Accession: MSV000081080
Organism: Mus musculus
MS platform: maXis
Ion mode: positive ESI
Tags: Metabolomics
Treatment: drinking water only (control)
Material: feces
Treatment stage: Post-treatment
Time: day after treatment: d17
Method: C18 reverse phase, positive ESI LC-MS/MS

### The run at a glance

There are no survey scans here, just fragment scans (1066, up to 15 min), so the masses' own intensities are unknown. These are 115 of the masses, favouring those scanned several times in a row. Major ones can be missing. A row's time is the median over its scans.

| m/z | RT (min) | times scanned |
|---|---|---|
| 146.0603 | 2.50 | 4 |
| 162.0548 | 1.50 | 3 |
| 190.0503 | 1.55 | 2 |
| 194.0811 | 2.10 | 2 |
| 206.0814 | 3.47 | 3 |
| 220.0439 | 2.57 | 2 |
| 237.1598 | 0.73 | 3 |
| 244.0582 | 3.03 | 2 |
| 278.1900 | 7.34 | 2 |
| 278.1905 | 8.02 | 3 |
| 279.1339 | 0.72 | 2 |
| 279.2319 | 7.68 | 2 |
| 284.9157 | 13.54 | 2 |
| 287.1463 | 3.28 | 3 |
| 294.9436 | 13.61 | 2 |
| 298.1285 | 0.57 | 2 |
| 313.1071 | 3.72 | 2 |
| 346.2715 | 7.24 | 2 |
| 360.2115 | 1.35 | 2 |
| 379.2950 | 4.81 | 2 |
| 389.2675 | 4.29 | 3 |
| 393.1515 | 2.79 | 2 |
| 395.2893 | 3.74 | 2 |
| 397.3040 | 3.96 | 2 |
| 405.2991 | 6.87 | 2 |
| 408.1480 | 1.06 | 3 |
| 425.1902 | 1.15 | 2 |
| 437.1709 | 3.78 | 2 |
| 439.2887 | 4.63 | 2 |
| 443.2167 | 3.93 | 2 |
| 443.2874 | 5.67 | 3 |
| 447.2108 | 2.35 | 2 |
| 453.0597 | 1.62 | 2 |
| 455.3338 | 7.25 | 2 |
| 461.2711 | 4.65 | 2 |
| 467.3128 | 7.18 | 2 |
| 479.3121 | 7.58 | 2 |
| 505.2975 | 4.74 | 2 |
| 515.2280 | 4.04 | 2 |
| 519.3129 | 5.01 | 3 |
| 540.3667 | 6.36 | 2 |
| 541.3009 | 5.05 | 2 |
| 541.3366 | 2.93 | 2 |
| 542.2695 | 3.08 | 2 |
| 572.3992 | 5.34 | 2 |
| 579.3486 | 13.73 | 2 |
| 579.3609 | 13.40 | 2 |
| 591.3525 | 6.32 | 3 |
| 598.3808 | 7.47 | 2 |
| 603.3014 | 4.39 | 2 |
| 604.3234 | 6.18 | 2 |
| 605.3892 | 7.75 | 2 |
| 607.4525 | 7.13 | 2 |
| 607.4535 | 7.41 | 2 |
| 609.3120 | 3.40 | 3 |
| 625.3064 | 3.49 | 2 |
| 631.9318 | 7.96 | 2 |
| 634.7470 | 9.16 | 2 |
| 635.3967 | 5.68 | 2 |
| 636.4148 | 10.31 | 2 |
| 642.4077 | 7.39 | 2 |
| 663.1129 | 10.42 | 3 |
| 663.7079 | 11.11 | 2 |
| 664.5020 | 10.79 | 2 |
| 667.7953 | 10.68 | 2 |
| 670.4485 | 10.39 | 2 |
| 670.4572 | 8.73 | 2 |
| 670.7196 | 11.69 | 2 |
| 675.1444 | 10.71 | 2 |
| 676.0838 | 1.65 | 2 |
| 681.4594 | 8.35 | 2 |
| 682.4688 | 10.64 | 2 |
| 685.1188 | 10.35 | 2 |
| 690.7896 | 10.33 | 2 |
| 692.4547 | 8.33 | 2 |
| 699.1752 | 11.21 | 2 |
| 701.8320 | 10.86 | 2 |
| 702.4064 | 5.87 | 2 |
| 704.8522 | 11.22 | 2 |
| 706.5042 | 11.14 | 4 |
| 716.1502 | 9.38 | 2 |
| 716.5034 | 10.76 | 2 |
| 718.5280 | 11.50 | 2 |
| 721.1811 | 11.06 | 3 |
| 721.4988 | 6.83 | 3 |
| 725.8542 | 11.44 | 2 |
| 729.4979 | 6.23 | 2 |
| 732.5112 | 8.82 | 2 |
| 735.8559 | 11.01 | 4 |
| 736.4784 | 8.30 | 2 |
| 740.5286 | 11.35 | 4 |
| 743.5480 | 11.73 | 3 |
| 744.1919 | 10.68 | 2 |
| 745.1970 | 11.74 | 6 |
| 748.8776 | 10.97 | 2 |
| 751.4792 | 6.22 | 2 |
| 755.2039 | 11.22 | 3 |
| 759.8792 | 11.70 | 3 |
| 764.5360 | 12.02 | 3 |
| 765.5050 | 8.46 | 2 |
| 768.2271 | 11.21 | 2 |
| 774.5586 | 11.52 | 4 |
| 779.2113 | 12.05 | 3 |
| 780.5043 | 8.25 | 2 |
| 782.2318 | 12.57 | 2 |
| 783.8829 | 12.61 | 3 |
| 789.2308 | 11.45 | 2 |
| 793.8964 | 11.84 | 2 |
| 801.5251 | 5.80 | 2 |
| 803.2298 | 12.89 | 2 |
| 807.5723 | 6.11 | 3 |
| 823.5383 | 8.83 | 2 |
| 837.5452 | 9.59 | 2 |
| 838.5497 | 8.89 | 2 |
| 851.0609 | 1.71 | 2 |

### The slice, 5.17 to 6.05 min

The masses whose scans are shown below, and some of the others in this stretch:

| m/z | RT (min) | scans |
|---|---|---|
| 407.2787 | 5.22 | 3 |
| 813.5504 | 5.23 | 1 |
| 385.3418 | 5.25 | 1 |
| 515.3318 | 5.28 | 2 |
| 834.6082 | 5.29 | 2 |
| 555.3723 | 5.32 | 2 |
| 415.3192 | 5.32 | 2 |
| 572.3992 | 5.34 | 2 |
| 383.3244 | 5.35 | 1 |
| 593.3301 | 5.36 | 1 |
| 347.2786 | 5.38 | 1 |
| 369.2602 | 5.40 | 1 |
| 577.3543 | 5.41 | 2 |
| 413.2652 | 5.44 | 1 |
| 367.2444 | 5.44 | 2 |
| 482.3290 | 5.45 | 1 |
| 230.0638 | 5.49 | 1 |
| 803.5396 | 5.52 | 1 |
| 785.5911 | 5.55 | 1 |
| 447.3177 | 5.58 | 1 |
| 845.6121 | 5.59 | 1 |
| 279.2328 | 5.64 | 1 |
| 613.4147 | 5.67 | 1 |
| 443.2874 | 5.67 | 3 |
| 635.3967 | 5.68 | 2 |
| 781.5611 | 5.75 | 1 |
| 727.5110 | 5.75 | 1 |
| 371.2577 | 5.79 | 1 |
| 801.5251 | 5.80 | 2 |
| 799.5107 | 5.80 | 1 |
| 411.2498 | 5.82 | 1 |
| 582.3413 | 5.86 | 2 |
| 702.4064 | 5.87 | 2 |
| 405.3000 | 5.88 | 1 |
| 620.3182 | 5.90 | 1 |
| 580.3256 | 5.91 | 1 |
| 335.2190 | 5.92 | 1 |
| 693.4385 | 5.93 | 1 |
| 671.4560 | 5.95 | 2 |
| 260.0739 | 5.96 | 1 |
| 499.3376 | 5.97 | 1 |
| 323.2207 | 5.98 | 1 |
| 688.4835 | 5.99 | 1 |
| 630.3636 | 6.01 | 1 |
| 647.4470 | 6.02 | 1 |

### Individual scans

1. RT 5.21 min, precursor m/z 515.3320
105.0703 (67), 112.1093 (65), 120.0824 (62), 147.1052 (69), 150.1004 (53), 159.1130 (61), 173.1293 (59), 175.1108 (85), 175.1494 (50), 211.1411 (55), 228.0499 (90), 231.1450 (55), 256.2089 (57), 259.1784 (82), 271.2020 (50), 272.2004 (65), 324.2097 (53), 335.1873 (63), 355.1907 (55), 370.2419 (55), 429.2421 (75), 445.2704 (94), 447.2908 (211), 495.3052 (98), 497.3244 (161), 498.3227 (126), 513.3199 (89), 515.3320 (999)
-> Likely Serratamolide-A, CCCCCCCC1CC(=O)NC(CO)C(=O)OC(CCCCCCC)CC(=O)NC(CO)C(=O)O1 or a close isomer (C26H46N2O8, [M+H]+). This scan alone may not settle the call. Confidence 0.71.
Peak assignments:
105.0703 = C8H9+
159.1130 = C7H15N2O2+
173.1293 = C8H17N2O2+
175.1108 = C12H15O+
228.0499 = C9H10NO6+
259.1784 = C16H23N2O+
271.2020 = C14H27N2O3+
272.2004 = C18H26NO+
370.2419 = C16H36NO8+
445.2704 = C25H37N2O5+
447.2908 = C23H43O8+
497.3244 = C26H45N2O7+
515.3320 = C26H47N2O8+ (precursor)
Possible structures for C26H46N2O8 [M+H]+ (probability):
Serratamolide-A, CCCCCCCC1CC(=O)NC(CO)C(=O)OC(CCCCCCC)CC(=O)NC(CO)C(=O)O1 (0.33)
something else (0.67)

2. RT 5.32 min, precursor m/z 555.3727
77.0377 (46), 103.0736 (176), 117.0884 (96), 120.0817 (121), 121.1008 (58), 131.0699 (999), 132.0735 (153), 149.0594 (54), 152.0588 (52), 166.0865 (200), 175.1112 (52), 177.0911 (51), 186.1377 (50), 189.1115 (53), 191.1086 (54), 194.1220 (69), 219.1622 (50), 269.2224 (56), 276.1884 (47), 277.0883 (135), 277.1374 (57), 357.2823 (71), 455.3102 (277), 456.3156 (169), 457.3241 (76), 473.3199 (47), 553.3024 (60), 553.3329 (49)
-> Small ions: 121.1008 C9H13+, 120.0817 C8H10N+.

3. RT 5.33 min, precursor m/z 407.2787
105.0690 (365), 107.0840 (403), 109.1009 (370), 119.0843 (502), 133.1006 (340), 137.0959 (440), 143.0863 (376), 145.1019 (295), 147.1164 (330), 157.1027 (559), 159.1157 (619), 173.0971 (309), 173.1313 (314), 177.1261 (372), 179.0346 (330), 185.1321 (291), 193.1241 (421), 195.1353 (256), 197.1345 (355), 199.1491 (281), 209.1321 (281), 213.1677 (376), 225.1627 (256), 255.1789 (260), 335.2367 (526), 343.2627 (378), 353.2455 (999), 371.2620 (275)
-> Likely CC(CCC(=O)O)C1CCC2C3C(=O)C(O)C4CC(O)CCC4(C)C3CCC12C or a close isomer (C24H38O5, [M+H]+). Confidence 0.73. Class: Steroids and steroid derivatives.
Peak assignments:
105.0690 = C8H9+
107.0840 = C8H11+
109.1009 = C8H13+
119.0843 = C9H11+
133.1006 = C10H13+
137.0959 = C9H13O+
143.0863 = C11H11+
145.1019 = C11H13+
147.1164 = C11H15+
159.1157 = C12H15+
173.1313 = C13H17+
177.1261 = C12H17O+
179.0346 = C9H7O4+
185.1321 = C14H17+
199.1491 = C15H19+
209.1321 = C16H17+
335.2367 = C24H31O+
343.2627 = C23H35O2+
353.2455 = C24H33O2+
Possible structures for C24H38O5 [M+H]+ (probability):
CC(CCC(=O)O)C1CCC2C3C(=O)C(O)C4CC(O)CCC4(C)C3CCC12C (0.17)
something else (0.83)

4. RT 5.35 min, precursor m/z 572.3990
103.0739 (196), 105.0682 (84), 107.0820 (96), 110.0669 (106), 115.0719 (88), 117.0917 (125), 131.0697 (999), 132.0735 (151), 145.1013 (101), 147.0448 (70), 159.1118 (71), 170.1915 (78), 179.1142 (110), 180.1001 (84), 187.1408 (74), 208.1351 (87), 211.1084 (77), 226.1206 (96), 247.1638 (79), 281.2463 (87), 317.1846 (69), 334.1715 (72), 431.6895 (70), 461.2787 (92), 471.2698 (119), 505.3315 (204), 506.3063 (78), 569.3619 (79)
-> Small ions: 145.1013 C11H13+, 117.0917 C6H13O2+.

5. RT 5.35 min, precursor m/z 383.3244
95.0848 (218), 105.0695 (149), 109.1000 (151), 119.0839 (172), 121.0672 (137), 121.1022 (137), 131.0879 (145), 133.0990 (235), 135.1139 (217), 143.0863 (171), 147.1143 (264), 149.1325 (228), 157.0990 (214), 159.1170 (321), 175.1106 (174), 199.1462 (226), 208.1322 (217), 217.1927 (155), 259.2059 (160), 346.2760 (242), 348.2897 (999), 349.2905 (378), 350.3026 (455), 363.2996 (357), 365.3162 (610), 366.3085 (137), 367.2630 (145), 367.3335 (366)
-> Candidate ion formulas, none certain: C22H43N2O3+, score 0.89. Top candidate: [M+H]+ of C22H42N2O3. Under C22H43N2O3+: peaks explained: 365.3162 C22H41N2O2+, 348.2897 C22H38NO2+, 208.1322 C12H18NO2+, 199.1462 C15H19+, 175.1106 C12H15O+, 159.1170 C12H15+, 149.1325 C11H17+, 143.0863 C11H11+, 119.0839 C9H11+, 109.1000 C8H13+, 105.0695 C8H9+, 95.0848 C7H11+.

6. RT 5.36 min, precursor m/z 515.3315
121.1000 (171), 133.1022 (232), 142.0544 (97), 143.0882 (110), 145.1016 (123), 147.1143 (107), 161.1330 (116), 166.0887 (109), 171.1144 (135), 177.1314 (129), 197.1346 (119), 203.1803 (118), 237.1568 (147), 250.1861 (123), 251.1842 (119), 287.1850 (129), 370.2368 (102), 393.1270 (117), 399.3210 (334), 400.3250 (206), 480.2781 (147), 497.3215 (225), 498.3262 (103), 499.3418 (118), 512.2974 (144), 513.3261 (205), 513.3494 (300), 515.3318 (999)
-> Ion formula probably C26H47N2O8+. This scan alone may not settle the call.

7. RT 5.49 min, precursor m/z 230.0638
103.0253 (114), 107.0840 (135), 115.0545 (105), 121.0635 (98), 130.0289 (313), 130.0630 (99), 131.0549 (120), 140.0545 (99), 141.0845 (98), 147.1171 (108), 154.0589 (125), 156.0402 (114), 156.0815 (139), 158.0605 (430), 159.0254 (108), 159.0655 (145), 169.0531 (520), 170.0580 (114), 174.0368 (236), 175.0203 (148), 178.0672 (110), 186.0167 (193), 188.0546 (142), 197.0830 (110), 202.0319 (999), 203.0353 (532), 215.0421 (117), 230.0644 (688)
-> Ion C13H12NOS+, likely [M+H]+ of C13H11NOS; structure open. This scan alone may not settle the call. Confidence 0.72.
Peak assignments:
115.0545 = C9H7+
121.0635 = C8H9O+
156.0815 = C11H10N+
158.0605 = C10H8NO+
159.0254 = C10H7S+
174.0368 = C10H8NS+
175.0203 = C10H7OS+
202.0319 = C11H8NOS+
230.0644 = C13H12NOS+ (precursor)

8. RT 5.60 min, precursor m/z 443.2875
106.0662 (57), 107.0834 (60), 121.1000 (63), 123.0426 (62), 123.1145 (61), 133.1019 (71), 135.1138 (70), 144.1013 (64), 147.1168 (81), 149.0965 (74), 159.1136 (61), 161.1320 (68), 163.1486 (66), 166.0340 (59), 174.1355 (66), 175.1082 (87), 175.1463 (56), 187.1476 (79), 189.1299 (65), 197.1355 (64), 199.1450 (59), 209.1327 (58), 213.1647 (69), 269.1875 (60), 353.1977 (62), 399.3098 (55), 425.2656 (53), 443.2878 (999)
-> Ion formula probably C24H40N2NaO4+. This scan alone may not settle the call. Confidence 0.69.
Peak assignments:
121.1000 = C9H13+
133.1019 = C10H13+
144.1013 = C7H14NO2+
147.1168 = C11H15+
149.0965 = C10H13O+
161.1320 = C12H17+
163.1486 = C12H19+
187.1476 = C14H19+
209.1327 = C16H17+
213.1647 = C16H21+
443.2878 = C24H40N2NaO4+ (precursor)

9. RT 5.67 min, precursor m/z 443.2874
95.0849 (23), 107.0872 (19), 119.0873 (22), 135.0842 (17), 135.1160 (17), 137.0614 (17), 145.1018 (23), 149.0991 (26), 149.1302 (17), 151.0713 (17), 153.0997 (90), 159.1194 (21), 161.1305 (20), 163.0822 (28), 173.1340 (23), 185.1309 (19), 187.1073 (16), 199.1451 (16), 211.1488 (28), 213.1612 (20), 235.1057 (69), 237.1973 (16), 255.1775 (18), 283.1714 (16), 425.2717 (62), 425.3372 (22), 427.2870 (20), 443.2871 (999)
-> Ion formula probably C24H40N2NaO4+. This scan alone may not settle the call. Confidence 0.76.
Peak assignments:
95.0849 = C7H11+
135.1160 = C10H15+
145.1018 = C11H13+
153.0997 = C6H14N2NaO+
187.1073 = C8H15N2O3+
211.1488 = C16H19+
237.1973 = C14H25N2O+
443.2871 = C24H40N2NaO4+ (precursor)

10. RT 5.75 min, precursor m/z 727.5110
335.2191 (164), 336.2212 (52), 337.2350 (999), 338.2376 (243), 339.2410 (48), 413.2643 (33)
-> Ion formula probably C42H72NaO8+. Confidence 0.65.

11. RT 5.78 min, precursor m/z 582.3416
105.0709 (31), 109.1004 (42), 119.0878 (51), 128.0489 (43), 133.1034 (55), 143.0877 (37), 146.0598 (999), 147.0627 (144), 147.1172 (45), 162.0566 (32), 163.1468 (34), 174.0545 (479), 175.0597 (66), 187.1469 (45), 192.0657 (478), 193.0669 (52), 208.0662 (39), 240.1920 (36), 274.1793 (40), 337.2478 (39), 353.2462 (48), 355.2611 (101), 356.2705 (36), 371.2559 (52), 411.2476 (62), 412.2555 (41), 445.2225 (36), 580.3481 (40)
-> Ion C34H48NO7+, likely [M+H]+ of C34H47NO7; structure open. Confidence 0.91. Class: Steroids and steroid derivatives. This scan alone may not settle the call.
Peak assignments:
109.1004 = C8H13+
128.0489 = C9H6N+
146.0598 = C9H8NO+
147.1172 = C11H15+
174.0545 = C10H8NO2+
187.1469 = C14H19+
192.0657 = C10H10NO3+
353.2462 = C24H33O2+
355.2611 = C24H35O2+
371.2559 = C24H35O3+
Possible structures for C34H47NO7 [M+H]+ (probability):
CC(CCC(=O)O)C1CCC2C3C(O)CC4CC(OC(=O)CC5C(=O)Nc6ccccc65)CCC4(C)C3CC(O)C12C (in silico) (0.15)
something else (0.85)

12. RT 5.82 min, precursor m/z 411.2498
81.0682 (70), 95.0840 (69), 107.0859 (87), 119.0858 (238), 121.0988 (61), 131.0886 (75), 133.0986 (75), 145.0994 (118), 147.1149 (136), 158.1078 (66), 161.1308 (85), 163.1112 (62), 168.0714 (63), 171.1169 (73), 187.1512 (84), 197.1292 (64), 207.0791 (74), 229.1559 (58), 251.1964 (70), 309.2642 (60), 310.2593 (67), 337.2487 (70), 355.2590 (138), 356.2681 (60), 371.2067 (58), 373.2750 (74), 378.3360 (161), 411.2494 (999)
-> Ion formula probably C24H36NaO4+. Confidence 0.53.
Peak assignments:
107.0859 = C8H11+
119.0858 = C9H11+
163.1112 = C11H15O+
171.1169 = C13H15+
229.1559 = C14H22NaO+
251.1964 = C14H28NaO2+
337.2487 = C22H34NaO+
355.2590 = C22H36NaO2+
411.2494 = C24H36NaO4+ (precursor)

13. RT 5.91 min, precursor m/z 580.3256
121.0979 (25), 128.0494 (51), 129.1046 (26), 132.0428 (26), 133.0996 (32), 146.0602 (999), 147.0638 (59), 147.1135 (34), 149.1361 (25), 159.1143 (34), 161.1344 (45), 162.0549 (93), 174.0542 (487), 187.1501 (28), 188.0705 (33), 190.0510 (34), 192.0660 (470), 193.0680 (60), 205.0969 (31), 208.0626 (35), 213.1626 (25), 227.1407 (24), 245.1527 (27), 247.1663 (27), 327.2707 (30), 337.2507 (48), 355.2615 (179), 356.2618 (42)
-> Small ions: 128.0494 C9H6N+. Candidate ion formulas, none certain: C29H51NNaO7S+, score 0.15.

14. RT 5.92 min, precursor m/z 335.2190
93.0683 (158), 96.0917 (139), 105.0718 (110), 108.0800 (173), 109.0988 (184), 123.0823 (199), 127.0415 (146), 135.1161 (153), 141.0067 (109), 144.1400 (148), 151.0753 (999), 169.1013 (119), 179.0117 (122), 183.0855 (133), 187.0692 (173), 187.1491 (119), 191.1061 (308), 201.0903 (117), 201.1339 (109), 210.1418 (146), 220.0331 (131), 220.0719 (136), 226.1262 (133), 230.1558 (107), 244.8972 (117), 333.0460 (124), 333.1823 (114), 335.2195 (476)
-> Small ions: 135.1161 C10H15+.

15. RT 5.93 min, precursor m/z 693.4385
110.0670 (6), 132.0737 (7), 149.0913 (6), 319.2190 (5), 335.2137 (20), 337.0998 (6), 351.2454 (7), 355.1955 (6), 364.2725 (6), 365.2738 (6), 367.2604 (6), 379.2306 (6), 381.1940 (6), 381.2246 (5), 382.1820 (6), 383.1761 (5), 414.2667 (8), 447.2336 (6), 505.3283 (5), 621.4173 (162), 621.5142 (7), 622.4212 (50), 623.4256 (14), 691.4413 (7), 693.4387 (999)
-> Ion formula probably C33H66NaO13+. This ion alone may not settle the call. Confidence 0.75.

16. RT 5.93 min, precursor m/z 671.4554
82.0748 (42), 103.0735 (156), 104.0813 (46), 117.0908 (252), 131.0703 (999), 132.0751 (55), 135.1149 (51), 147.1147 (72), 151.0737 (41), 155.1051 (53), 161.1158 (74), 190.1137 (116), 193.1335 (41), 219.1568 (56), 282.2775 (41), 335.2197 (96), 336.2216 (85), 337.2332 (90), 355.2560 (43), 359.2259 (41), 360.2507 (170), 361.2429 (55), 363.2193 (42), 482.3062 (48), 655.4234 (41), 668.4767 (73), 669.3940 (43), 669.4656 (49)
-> Ion formula probably C33H67O13+. This scan alone may not settle the call. Confidence 0.75.
Peak assignments:
117.0908 = C6H13O2+
131.0703 = C6H11O3+
151.0737 = C9H11O2+
155.1051 = C9H15O2+
161.1158 = C8H17O3+
219.1568 = C11H23O4+
335.2197 = C20H31O4+
655.4234 = C32H63O13+
Possible structures for C33H66O13 [M+H]+ (probability):
CC(O)COC(C)COC(C)COC(C)COC(C)COC(C)COC(C)COC(C)COC(C)COC(C)COCCC(=O)O (0.25)
something else (0.75)

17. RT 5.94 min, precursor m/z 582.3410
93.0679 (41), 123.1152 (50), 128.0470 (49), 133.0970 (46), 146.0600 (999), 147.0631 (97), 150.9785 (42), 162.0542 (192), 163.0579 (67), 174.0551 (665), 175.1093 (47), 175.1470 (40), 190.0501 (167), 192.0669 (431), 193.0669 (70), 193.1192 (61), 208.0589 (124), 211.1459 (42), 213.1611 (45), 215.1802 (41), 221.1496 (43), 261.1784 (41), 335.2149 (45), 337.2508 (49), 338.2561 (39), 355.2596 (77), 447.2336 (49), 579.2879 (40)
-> Ion formula probably C34H48NO7+. This scan alone may not settle the call. Confidence 0.71.
Peak assignments:
123.1152 = C9H15+
146.0600 = C9H8NO+
162.0542 = C9H8NO2+
174.0551 = C10H8NO2+
175.1470 = C13H19+
190.0501 = C10H8NO3+
208.0589 = C10H10NO4+
215.1802 = C16H23+
337.2508 = C24H33O+
355.2596 = C24H35O2+
447.2336 = C25H35O7+

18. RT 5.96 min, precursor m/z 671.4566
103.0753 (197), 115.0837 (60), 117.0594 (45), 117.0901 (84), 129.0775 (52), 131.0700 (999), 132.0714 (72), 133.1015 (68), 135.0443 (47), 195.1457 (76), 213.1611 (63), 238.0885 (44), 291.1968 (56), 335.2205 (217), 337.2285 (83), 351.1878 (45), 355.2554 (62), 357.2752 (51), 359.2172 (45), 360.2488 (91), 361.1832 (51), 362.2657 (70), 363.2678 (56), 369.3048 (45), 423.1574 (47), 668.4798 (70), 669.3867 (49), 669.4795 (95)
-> Ion formula probably C33H67O13+. This scan alone may not settle the call. Confidence 0.76.
Peak assignments:
103.0753 = C5H11O2+
117.0901 = C6H13O2+
131.0700 = C6H11O3+
133.1015 = C10H13+
135.0443 = C8H7O2+
291.1968 = C18H27O3+
335.2205 = C20H31O4+
357.2752 = C24H37O2+
361.1832 = C17H29O8+
363.2678 = C26H35O+
Possible structures for C33H66O13 [M+H]+ (probability):
CC(O)COC(C)COC(C)COC(C)COC(C)COC(C)COC(C)COC(C)COC(C)COC(C)COCCC(=O)O (0.29)
something else (0.71)

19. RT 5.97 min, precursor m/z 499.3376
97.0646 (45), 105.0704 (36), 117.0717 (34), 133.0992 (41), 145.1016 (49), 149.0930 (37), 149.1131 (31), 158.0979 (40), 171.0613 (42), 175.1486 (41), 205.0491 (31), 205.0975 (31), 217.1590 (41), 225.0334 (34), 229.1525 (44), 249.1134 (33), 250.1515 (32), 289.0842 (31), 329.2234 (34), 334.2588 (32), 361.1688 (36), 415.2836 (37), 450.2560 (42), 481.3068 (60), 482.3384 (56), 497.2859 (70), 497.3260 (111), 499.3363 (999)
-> Ion formula probably C29H48NaO5+. This scan alone may not settle the call.

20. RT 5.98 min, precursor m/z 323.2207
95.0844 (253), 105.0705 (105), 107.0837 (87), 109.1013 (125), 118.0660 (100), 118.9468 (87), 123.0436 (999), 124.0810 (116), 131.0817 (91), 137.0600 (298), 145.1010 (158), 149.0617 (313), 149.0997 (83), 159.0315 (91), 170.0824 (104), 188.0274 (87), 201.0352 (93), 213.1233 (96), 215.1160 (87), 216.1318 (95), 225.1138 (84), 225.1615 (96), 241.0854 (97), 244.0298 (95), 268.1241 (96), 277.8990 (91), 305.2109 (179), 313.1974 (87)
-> Ion C19H31O4+, likely [M+H]+ of C19H30O4; structure open. Confidence 0.73.
Peak assignments:
95.0844 = C7H11+
105.0705 = C8H9+
109.1013 = C8H13+
123.0436 = C7H7O2+
137.0600 = C8H9O2+
145.1010 = C11H13+
225.1615 = C17H21+
305.2109 = C19H29O3+

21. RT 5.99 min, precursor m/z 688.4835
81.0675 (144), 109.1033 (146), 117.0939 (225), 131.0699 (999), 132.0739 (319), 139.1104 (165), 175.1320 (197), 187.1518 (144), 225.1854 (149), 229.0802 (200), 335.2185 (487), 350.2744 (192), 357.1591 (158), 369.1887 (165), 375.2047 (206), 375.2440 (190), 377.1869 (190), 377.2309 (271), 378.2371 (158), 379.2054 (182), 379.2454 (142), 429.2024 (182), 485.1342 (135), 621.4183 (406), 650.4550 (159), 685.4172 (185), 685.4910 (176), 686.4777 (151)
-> Ion formula probably C33H70NO13+. This ion alone may not settle the call.

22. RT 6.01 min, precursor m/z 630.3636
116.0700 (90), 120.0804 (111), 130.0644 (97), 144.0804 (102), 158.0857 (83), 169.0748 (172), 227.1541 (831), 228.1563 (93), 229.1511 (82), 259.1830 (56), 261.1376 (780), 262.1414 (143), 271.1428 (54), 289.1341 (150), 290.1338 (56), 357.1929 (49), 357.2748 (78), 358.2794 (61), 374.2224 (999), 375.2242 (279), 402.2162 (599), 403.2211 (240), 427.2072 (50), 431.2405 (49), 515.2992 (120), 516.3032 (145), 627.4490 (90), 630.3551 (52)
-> Small ions: 144.0804 C10H10N+, 130.0644 C9H8N+, 120.0804 C8H10N+, 116.0700 C5H10NO2+.

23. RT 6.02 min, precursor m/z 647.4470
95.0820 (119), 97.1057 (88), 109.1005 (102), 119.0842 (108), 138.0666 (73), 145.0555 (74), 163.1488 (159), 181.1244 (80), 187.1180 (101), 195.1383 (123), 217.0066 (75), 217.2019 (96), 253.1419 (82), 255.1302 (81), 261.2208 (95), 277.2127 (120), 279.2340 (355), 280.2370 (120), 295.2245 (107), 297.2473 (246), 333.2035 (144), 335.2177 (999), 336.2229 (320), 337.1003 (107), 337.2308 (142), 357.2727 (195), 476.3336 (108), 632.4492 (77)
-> Ion formula probably C36H64NaO8+. This scan alone may not settle the call. Confidence 0.79.
Peak assignments:
109.1005 = C8H13+
119.0842 = C9H11+
163.1488 = C12H19+
195.1383 = C12H19O2+
261.2208 = C18H29O+
277.2127 = C16H30NaO2+
335.2177 = C18H32NaO4+
357.2727 = C22H38NaO2+

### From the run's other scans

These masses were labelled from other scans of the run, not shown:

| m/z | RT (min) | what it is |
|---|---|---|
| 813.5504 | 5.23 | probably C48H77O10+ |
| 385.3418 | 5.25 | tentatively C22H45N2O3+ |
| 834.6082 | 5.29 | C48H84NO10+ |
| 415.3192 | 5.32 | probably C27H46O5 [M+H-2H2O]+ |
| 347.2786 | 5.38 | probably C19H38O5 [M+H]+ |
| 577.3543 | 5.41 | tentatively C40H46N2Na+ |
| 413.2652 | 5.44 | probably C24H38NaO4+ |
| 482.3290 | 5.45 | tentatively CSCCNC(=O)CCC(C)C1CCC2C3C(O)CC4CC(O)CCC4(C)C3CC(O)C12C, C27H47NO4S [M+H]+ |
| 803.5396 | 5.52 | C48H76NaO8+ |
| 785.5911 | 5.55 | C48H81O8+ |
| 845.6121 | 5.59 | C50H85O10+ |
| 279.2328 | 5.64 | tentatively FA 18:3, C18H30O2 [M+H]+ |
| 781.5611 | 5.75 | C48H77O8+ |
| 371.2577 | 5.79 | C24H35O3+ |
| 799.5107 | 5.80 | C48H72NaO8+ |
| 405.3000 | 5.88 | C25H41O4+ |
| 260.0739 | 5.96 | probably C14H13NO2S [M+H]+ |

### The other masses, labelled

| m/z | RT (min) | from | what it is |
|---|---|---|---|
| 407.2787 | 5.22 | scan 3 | likely CC(CCC(=O)O)C1CCC2C3C(=O)C(O)C4CC(O)CCC4(C)C3CCC12C or an isomer, C24H38O5 [M+H]+ |
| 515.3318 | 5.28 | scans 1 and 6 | likely Serratamolide-A or an isomer, C26H46N2O8 [M+H]+ |
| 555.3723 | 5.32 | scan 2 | unknown |
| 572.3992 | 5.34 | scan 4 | unknown |
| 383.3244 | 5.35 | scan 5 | unknown |
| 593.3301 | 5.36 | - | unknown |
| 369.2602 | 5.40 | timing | probably [M+Na]+ of the molecule that gives 347.2786 (C19H38O5) |
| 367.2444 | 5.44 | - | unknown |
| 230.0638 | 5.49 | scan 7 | probably C13H11NOS [M+H]+ |
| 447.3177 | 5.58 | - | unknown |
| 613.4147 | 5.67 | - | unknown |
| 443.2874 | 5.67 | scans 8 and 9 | tentatively C24H40N2NaO4+ |
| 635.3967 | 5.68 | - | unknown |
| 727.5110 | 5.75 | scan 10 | tentatively C42H72NaO8+ |
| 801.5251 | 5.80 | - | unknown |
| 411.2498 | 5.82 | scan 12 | tentatively C24H36NaO4+ |
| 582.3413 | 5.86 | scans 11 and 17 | probably C34H47NO7 [M+H]+ |
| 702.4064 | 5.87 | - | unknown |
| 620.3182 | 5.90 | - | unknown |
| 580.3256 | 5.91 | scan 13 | unknown |
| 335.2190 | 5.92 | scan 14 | unknown |
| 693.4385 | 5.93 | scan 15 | tentatively C33H66NaO13+ |
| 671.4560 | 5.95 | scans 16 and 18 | tentatively C33H67O13+ |
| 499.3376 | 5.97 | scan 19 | tentatively C29H48NaO5+ |
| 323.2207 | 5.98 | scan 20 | probably C19H30O4 [M+H]+ |
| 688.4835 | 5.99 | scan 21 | tentatively C33H70NO13+ |
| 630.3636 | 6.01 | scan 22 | unknown |
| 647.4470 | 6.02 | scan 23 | tentatively C36H64NaO8+ |

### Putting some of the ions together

- At 5.38 min, 2 masses probably come from one molecule, C19H38O5: 347.2786 [M+H]+ and 369.2602 [M+Na]+.